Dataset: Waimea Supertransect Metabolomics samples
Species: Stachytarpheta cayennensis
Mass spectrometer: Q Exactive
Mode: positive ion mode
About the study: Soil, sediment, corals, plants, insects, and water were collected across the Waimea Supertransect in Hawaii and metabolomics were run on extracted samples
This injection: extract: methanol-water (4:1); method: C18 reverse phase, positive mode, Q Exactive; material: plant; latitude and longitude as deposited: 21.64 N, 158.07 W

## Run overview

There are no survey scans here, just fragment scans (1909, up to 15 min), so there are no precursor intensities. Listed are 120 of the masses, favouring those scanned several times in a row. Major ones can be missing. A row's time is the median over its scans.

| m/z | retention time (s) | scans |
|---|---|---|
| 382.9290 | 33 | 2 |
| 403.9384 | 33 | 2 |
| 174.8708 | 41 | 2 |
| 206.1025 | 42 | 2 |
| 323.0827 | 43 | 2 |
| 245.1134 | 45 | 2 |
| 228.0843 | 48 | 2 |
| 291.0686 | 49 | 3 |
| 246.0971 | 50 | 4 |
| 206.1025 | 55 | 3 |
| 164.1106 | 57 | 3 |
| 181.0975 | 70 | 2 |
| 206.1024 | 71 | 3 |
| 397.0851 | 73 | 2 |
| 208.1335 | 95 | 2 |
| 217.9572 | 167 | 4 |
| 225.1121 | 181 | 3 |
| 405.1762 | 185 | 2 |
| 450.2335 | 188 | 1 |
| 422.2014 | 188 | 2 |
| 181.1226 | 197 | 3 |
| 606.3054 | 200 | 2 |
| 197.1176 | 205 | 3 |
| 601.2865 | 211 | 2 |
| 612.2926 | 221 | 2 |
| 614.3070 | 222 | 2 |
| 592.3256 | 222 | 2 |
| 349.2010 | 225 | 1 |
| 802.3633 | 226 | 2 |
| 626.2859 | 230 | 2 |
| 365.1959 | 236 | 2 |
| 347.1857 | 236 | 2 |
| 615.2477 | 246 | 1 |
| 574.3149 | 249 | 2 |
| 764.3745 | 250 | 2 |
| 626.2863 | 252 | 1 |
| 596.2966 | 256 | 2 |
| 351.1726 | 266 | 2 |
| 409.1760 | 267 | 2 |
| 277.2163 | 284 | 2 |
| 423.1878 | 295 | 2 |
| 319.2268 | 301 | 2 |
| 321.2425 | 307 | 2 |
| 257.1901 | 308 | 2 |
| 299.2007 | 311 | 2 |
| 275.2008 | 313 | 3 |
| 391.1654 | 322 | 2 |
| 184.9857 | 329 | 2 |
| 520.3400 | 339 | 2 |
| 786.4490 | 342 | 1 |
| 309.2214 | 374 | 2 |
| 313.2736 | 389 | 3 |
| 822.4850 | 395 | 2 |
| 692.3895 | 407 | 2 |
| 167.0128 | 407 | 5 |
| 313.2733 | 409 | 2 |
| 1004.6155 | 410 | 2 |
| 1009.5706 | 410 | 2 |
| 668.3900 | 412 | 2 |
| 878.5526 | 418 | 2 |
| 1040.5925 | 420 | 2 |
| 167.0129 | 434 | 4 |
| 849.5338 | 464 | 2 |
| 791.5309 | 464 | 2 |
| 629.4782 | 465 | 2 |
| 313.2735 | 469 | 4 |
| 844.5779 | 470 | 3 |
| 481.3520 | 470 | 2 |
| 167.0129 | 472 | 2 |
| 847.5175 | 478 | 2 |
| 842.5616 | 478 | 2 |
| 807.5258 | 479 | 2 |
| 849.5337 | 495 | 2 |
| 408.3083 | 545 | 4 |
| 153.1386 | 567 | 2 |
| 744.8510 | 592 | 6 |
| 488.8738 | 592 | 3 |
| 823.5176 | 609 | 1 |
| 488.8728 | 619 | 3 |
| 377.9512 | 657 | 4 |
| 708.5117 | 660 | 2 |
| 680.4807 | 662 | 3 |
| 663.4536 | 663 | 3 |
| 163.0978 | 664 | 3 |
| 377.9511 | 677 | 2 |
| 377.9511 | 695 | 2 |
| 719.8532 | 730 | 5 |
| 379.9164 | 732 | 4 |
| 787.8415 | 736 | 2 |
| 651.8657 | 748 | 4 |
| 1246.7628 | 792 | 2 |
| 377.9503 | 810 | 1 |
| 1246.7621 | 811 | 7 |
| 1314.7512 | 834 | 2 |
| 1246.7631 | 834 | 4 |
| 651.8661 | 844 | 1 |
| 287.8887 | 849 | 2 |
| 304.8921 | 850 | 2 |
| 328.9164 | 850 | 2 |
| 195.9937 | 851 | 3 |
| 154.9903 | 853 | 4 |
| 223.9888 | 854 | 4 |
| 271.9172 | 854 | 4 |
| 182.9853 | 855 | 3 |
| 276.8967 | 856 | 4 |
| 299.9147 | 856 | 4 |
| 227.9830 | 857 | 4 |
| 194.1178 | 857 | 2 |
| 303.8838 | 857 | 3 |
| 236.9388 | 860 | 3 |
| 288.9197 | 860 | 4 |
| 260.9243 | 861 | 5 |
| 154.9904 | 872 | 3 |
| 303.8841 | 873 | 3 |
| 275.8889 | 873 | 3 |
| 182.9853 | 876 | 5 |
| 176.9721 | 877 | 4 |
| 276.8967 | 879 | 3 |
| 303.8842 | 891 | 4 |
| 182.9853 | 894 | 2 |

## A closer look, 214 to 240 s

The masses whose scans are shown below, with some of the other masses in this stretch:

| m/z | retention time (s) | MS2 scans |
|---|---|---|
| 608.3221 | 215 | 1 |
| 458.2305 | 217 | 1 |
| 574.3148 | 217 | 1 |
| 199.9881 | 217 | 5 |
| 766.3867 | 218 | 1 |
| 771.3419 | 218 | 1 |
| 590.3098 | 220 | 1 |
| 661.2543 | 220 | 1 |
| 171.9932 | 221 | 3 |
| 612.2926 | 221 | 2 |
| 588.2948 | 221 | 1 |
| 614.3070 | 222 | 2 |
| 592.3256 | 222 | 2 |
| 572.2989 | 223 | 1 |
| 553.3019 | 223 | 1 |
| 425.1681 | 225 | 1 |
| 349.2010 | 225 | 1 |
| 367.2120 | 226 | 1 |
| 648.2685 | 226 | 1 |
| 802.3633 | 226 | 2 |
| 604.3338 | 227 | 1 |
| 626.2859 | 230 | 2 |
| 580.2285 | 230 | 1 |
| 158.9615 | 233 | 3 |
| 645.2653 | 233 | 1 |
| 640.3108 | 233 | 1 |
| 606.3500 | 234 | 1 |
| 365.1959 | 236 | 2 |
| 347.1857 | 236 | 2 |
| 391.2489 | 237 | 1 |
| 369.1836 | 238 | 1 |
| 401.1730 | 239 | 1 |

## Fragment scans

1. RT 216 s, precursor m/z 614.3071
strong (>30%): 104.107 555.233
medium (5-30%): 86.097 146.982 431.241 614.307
Tentatively 2-(prostaglandin H2)-glycero-3-phosphocholine, CCCCCC(O)C=CC1C2CC(OO2)C1CC=CCCCC(=O)OC(CO)COP(=O)([O-])OCC[N+](C)(C)C or a related isomer (C28H50NO10P, [M+Na]+).
Chance of each structure for C28H50NO10P [M+Na]+:
  2-(prostaglandin H2)-glycero-3-phosphocholine, CCCCCC(O)C=CC1C2CC(OO2)C1CC=CCCCC(=O)OC(CO)COP(=O)([O-])OCC[N+](C)(C)C (36%)
  2-(prostaglandin E2)-glycero-3-phosphocholine, CCCCCC(O)C=CC1C(O)CC(=O)C1CC=CCCCC(=O)OC(CO)COP(=O)([O-])OCC[N+](C)(C)C (22%)
  none of these (42%)
Annotated peaks:
  m/z 614.307 C28H50NNaO10P+ (precursor)
  m/z 555.233 C25H41NaO10P+ (loss of C3H9N)
  m/z 431.241 C23H36NaO6+ (loss of C5H14NO4P)
  m/z 146.982 C2H5NaO4P+
  m/z 104.107 C5H14NO+
  m/z 86.097 C5H12N+

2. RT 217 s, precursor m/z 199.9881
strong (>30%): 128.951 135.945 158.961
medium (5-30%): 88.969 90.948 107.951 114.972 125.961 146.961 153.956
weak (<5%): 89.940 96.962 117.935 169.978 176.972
Likely inorganic or metal-containing ion.

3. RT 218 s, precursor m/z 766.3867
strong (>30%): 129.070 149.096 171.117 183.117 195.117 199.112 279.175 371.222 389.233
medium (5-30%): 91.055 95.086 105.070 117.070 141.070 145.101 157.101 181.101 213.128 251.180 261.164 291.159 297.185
Low-mass fragments fit 149.096 C10H13O+, 145.101 C11H13+, 141.070 C11H9+, 129.070 C10H9+, 117.070 C9H9+, 105.070 C8H9+, 95.086 C7H11+, 91.055 C7H7+. Possible markers: 91.055 (benzyl or tropylium).

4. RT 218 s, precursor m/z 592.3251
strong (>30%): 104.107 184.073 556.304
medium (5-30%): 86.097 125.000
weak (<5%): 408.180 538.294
Appears at about the same time as scan 1, and together they fit one molecule, C28H50NO10P, as [M+Na]+ there and [M+H]+ here. That would make the ion C28H51NO10P+.
Annotated peaks:
  m/z 556.304 C28H47NO8P+ (loss of 2 H2O)
  m/z 538.294 C28H45NO7P+ (loss of 3 H2O)
  m/z 408.180 C17H31NO8P+ (loss of C11H20O2)
  m/z 184.073 C5H15NO4P+
  m/z 125.000 C2H6O4P+
  m/z 104.107 C5H14NO+
  m/z 86.097 C5H12N+

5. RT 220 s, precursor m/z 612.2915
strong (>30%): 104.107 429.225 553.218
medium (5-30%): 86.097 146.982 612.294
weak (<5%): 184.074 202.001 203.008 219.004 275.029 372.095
Tentative composition C28H48NNaO10P+.
Annotated peaks:
  m/z 612.294 C28H48NNaO10P+ (precursor)
  m/z 553.218 C25H39NaO10P+ (loss of C3H9N)
  m/z 146.982 C2H5NaO4P+
  m/z 104.107 C5H14NO+
  m/z 86.097 C5H12N+

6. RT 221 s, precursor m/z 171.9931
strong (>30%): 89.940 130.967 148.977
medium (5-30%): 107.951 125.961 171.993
Likely inorganic or metal-containing ion.

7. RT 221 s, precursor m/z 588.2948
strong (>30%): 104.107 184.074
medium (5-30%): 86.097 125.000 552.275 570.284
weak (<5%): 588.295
Tentative composition C28H47NO10P+.
Annotated peaks:
  m/z 588.295 C28H47NO10P+ (precursor)
  m/z 570.284 C28H45NO9P+ (loss of H2O)
  m/z 552.275 C28H43NO8P+ (loss of 2 H2O)
  m/z 184.074 C5H15NO4P+
  m/z 125.000 C2H6O4P+
  m/z 104.107 C5H14NO+
  m/z 86.097 C5H12N+

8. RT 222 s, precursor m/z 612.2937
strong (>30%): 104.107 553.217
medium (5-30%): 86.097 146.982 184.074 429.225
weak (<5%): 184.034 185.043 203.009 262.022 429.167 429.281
Tentative composition C28H48NNaO10P+.
Annotated peaks:
  m/z 185.043 C6H10NaO5+
  m/z 146.982 C2H5NaO4P+
  m/z 104.107 C5H14NO+
  m/z 86.097 C5H12N+

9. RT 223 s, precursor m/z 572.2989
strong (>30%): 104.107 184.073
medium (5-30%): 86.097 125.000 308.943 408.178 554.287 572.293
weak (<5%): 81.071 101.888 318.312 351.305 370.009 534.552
Low-mass fragments fit 104.107 C5H14NO+, 86.097 C5H12N+. Possible markers: 104.107 (choline).

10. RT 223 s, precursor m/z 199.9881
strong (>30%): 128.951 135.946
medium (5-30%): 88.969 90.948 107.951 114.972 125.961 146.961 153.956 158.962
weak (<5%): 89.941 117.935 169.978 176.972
Likely inorganic or metal-containing ion.

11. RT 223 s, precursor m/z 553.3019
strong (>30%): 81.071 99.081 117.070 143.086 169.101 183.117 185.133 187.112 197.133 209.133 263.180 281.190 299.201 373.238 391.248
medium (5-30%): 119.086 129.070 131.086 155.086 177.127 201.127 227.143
Tentative composition C29H45O10+. This scan alone may not settle the call.
Annotated peaks:
  m/z 373.238 C23H33O4+ (loss of C6H12O6)
  m/z 299.201 C20H27O2+
  m/z 281.190 C20H25O+
  m/z 263.180 C20H23+
  m/z 227.143 C16H19O+
  m/z 209.133 C16H17+
  m/z 201.127 C14H17O+
  m/z 197.133 C15H17+
  m/z 187.112 C13H15O+
  m/z 185.133 C14H17+
  m/z 183.117 C14H15+
  m/z 177.127 C12H17O+
  m/z 169.101 C13H13+
  m/z 155.086 C12H11+
  m/z 143.086 C11H11+
  m/z 131.086 C10H11+
  m/z 129.070 C10H9+
  m/z 119.086 C9H11+
  m/z 117.070 C9H9+
  m/z 99.081 C6H11O+
  m/z 81.071 C6H9+

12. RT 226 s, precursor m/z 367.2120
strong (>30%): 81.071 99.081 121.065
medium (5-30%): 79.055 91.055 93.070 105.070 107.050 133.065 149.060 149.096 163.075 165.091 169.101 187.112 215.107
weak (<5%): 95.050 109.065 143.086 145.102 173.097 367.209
Ion formula C20H31O6+; adduct and structure open.
Annotated peaks:
  m/z 367.209 C20H31O6+ (precursor)
  m/z 187.112 C13H15O+ (loss of C7H16O5)
  m/z 173.097 C12H13O+ (loss of C8H18O5)
  m/z 169.101 C13H13+
  m/z 165.091 C10H13O2+
  m/z 163.075 C10H11O2+
  m/z 149.096 C10H13O+
  m/z 149.060 C9H9O2+
  m/z 145.102 C11H13+
  m/z 143.086 C11H11+
  m/z 133.065 C9H9O+
  m/z 121.065 C8H9O+
  m/z 109.065 C7H9O+
  m/z 107.050 C7H7O+
  m/z 105.070 C8H9+
  m/z 99.081 C6H11O+
  m/z 95.050 C6H7O+
  m/z 93.070 C7H9+
  m/z 91.055 C7H7+
  m/z 81.071 C6H9+
  m/z 79.055 C6H7+

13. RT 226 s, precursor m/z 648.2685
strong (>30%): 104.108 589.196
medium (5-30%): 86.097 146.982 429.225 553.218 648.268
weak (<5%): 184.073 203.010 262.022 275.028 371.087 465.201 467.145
Mass differences fit C3H9N to 589.196. Low-mass fragments fit 104.108 C5H14NO+, 86.097 C5H12N+. Possible markers: 104.108 (choline).

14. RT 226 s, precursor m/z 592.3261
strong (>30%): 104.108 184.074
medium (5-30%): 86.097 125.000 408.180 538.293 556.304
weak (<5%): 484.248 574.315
Appears at about the same time as scan 1, and the two masses fit one molecule, C28H50NO10P, as [M+Na]+ there and [M+H]+ here. So this ion is probably C28H51NO10P+.
Annotated peaks:
  m/z 556.304 C28H47NO8P+ (loss of 2 H2O)
  m/z 408.180 C17H31NO8P+ (loss of C11H20O2)
  m/z 184.074 C5H15NO4P+
  m/z 125.000 C2H6O4P+
  m/z 104.108 C5H14NO+
  m/z 86.097 C5H12N+

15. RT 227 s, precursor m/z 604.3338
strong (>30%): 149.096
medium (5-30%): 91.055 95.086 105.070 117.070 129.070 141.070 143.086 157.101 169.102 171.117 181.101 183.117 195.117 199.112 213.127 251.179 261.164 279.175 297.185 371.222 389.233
Low-mass fragments fit 169.102 C13H13+, 149.096 C10H13O+, 143.086 C11H11+, 141.070 C11H9+, 129.070 C10H9+, 117.070 C9H9+, 105.070 C8H9+, 95.086 C7H11+, 91.055 C7H7+.

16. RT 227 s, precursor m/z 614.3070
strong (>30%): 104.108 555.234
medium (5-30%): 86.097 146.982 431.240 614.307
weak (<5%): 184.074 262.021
Tentatively 2-(prostaglandin H2)-glycero-3-phosphocholine, CCCCCC(O)C=CC1C2CC(OO2)C1CC=CCCCC(=O)OC(CO)COP(=O)([O-])OCC[N+](C)(C)C or a related isomer (C28H50NO10P, [M+Na]+). Class: Fatty Acyls.
Chance of each structure for C28H50NO10P [M+Na]+:
  2-(prostaglandin H2)-glycero-3-phosphocholine, CCCCCC(O)C=CC1C2CC(OO2)C1CC=CCCCC(=O)OC(CO)COP(=O)([O-])OCC[N+](C)(C)C (36%)
  2-(prostaglandin E2)-glycero-3-phosphocholine, CCCCCC(O)C=CC1C(O)CC(=O)C1CC=CCCCC(=O)OC(CO)COP(=O)([O-])OCC[N+](C)(C)C (22%)
  none of these (42%)
Annotated peaks:
  m/z 614.307 C28H50NNaO10P+ (precursor)
  m/z 555.234 C25H41NaO10P+ (loss of C3H9N)
  m/z 146.982 C2H5NaO4P+
  m/z 104.108 C5H14NO+
  m/z 86.097 C5H12N+

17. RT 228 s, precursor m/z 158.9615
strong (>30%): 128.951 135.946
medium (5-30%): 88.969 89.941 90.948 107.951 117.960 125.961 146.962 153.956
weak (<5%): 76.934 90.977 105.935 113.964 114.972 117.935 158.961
Likely salt cluster ion.

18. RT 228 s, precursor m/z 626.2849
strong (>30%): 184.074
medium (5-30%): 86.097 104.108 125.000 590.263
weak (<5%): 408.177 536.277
Low-mass fragments fit 104.108 C5H14NO+, 86.097 C5H12N+. Possible markers: 104.108 (choline).

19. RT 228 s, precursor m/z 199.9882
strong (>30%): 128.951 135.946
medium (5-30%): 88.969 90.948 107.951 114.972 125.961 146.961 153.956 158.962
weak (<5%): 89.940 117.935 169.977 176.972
Likely inorganic or metal-containing ion.

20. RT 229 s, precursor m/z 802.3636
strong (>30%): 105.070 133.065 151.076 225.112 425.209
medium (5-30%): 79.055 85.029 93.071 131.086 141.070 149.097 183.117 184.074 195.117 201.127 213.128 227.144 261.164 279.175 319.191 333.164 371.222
Low-mass fragments fit 149.097 C10H13O+, 141.070 C11H9+, 131.086 C10H11+, 105.070 C8H9+, 93.071 C7H9+, 85.029 C4H5O2+, 79.055 C6H7+.

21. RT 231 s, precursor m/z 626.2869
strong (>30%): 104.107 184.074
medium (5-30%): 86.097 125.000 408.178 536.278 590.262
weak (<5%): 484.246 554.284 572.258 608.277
Low-mass fragments fit 104.107 C5H14NO+, 86.097 C5H12N+. Possible markers: 104.107 (choline).

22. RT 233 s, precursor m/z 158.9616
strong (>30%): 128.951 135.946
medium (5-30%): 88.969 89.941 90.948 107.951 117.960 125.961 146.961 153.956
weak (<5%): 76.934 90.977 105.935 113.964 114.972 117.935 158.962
Likely salt cluster ion.

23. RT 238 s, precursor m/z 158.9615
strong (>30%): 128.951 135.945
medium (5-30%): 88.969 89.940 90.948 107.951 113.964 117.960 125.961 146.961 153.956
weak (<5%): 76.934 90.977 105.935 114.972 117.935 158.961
Likely salt cluster ion.

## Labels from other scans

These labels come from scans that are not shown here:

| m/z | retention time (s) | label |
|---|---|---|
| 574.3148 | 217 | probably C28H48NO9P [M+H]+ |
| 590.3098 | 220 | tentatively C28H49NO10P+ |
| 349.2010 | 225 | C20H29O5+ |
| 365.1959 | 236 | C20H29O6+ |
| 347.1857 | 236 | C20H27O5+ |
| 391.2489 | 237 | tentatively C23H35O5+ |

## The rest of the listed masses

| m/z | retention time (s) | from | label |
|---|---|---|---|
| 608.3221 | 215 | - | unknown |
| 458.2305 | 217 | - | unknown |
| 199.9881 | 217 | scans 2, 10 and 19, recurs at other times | probably an inorganic or metal-containing ion (perhaps background, or a peak's tail) |
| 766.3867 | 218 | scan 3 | unknown |
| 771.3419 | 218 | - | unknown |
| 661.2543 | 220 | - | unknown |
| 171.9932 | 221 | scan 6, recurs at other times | probably an inorganic or metal-containing ion (perhaps background, or a peak's tail) |
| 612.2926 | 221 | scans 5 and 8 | tentatively C28H48NNaO10P+ |
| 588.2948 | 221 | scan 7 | tentatively C28H47NO10P+ |
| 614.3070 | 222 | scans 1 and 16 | tentatively 2-(prostaglandin H2)-glycero-3-phosphocholine or an isomer, C28H50NO10P [M+Na]+ |
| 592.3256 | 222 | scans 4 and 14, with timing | probably [M+H]+ of the molecule that gives 614.3070 (C28H50NO10P) |
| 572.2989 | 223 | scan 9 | unknown |
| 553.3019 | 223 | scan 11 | tentatively C29H45O10+ |
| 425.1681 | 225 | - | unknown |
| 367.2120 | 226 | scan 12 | C20H31O6+ |
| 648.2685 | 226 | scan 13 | unknown |
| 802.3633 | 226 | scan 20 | unknown |
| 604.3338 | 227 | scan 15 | unknown |
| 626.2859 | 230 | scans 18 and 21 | unknown |
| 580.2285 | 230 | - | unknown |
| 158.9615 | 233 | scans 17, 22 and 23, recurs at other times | probably a salt cluster ion (perhaps background, or a peak's tail) |
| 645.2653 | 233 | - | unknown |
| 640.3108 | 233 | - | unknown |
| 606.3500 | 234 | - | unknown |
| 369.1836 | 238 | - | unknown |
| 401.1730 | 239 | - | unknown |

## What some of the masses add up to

- At 222 s, 2 masses probably come from one molecule, tentatively 2-(prostaglandin H2)-glycero-3-phosphocholine or an isomer (C28H50NO10P): 614.3070 [M+Na]+ and 592.3256 [M+H]+.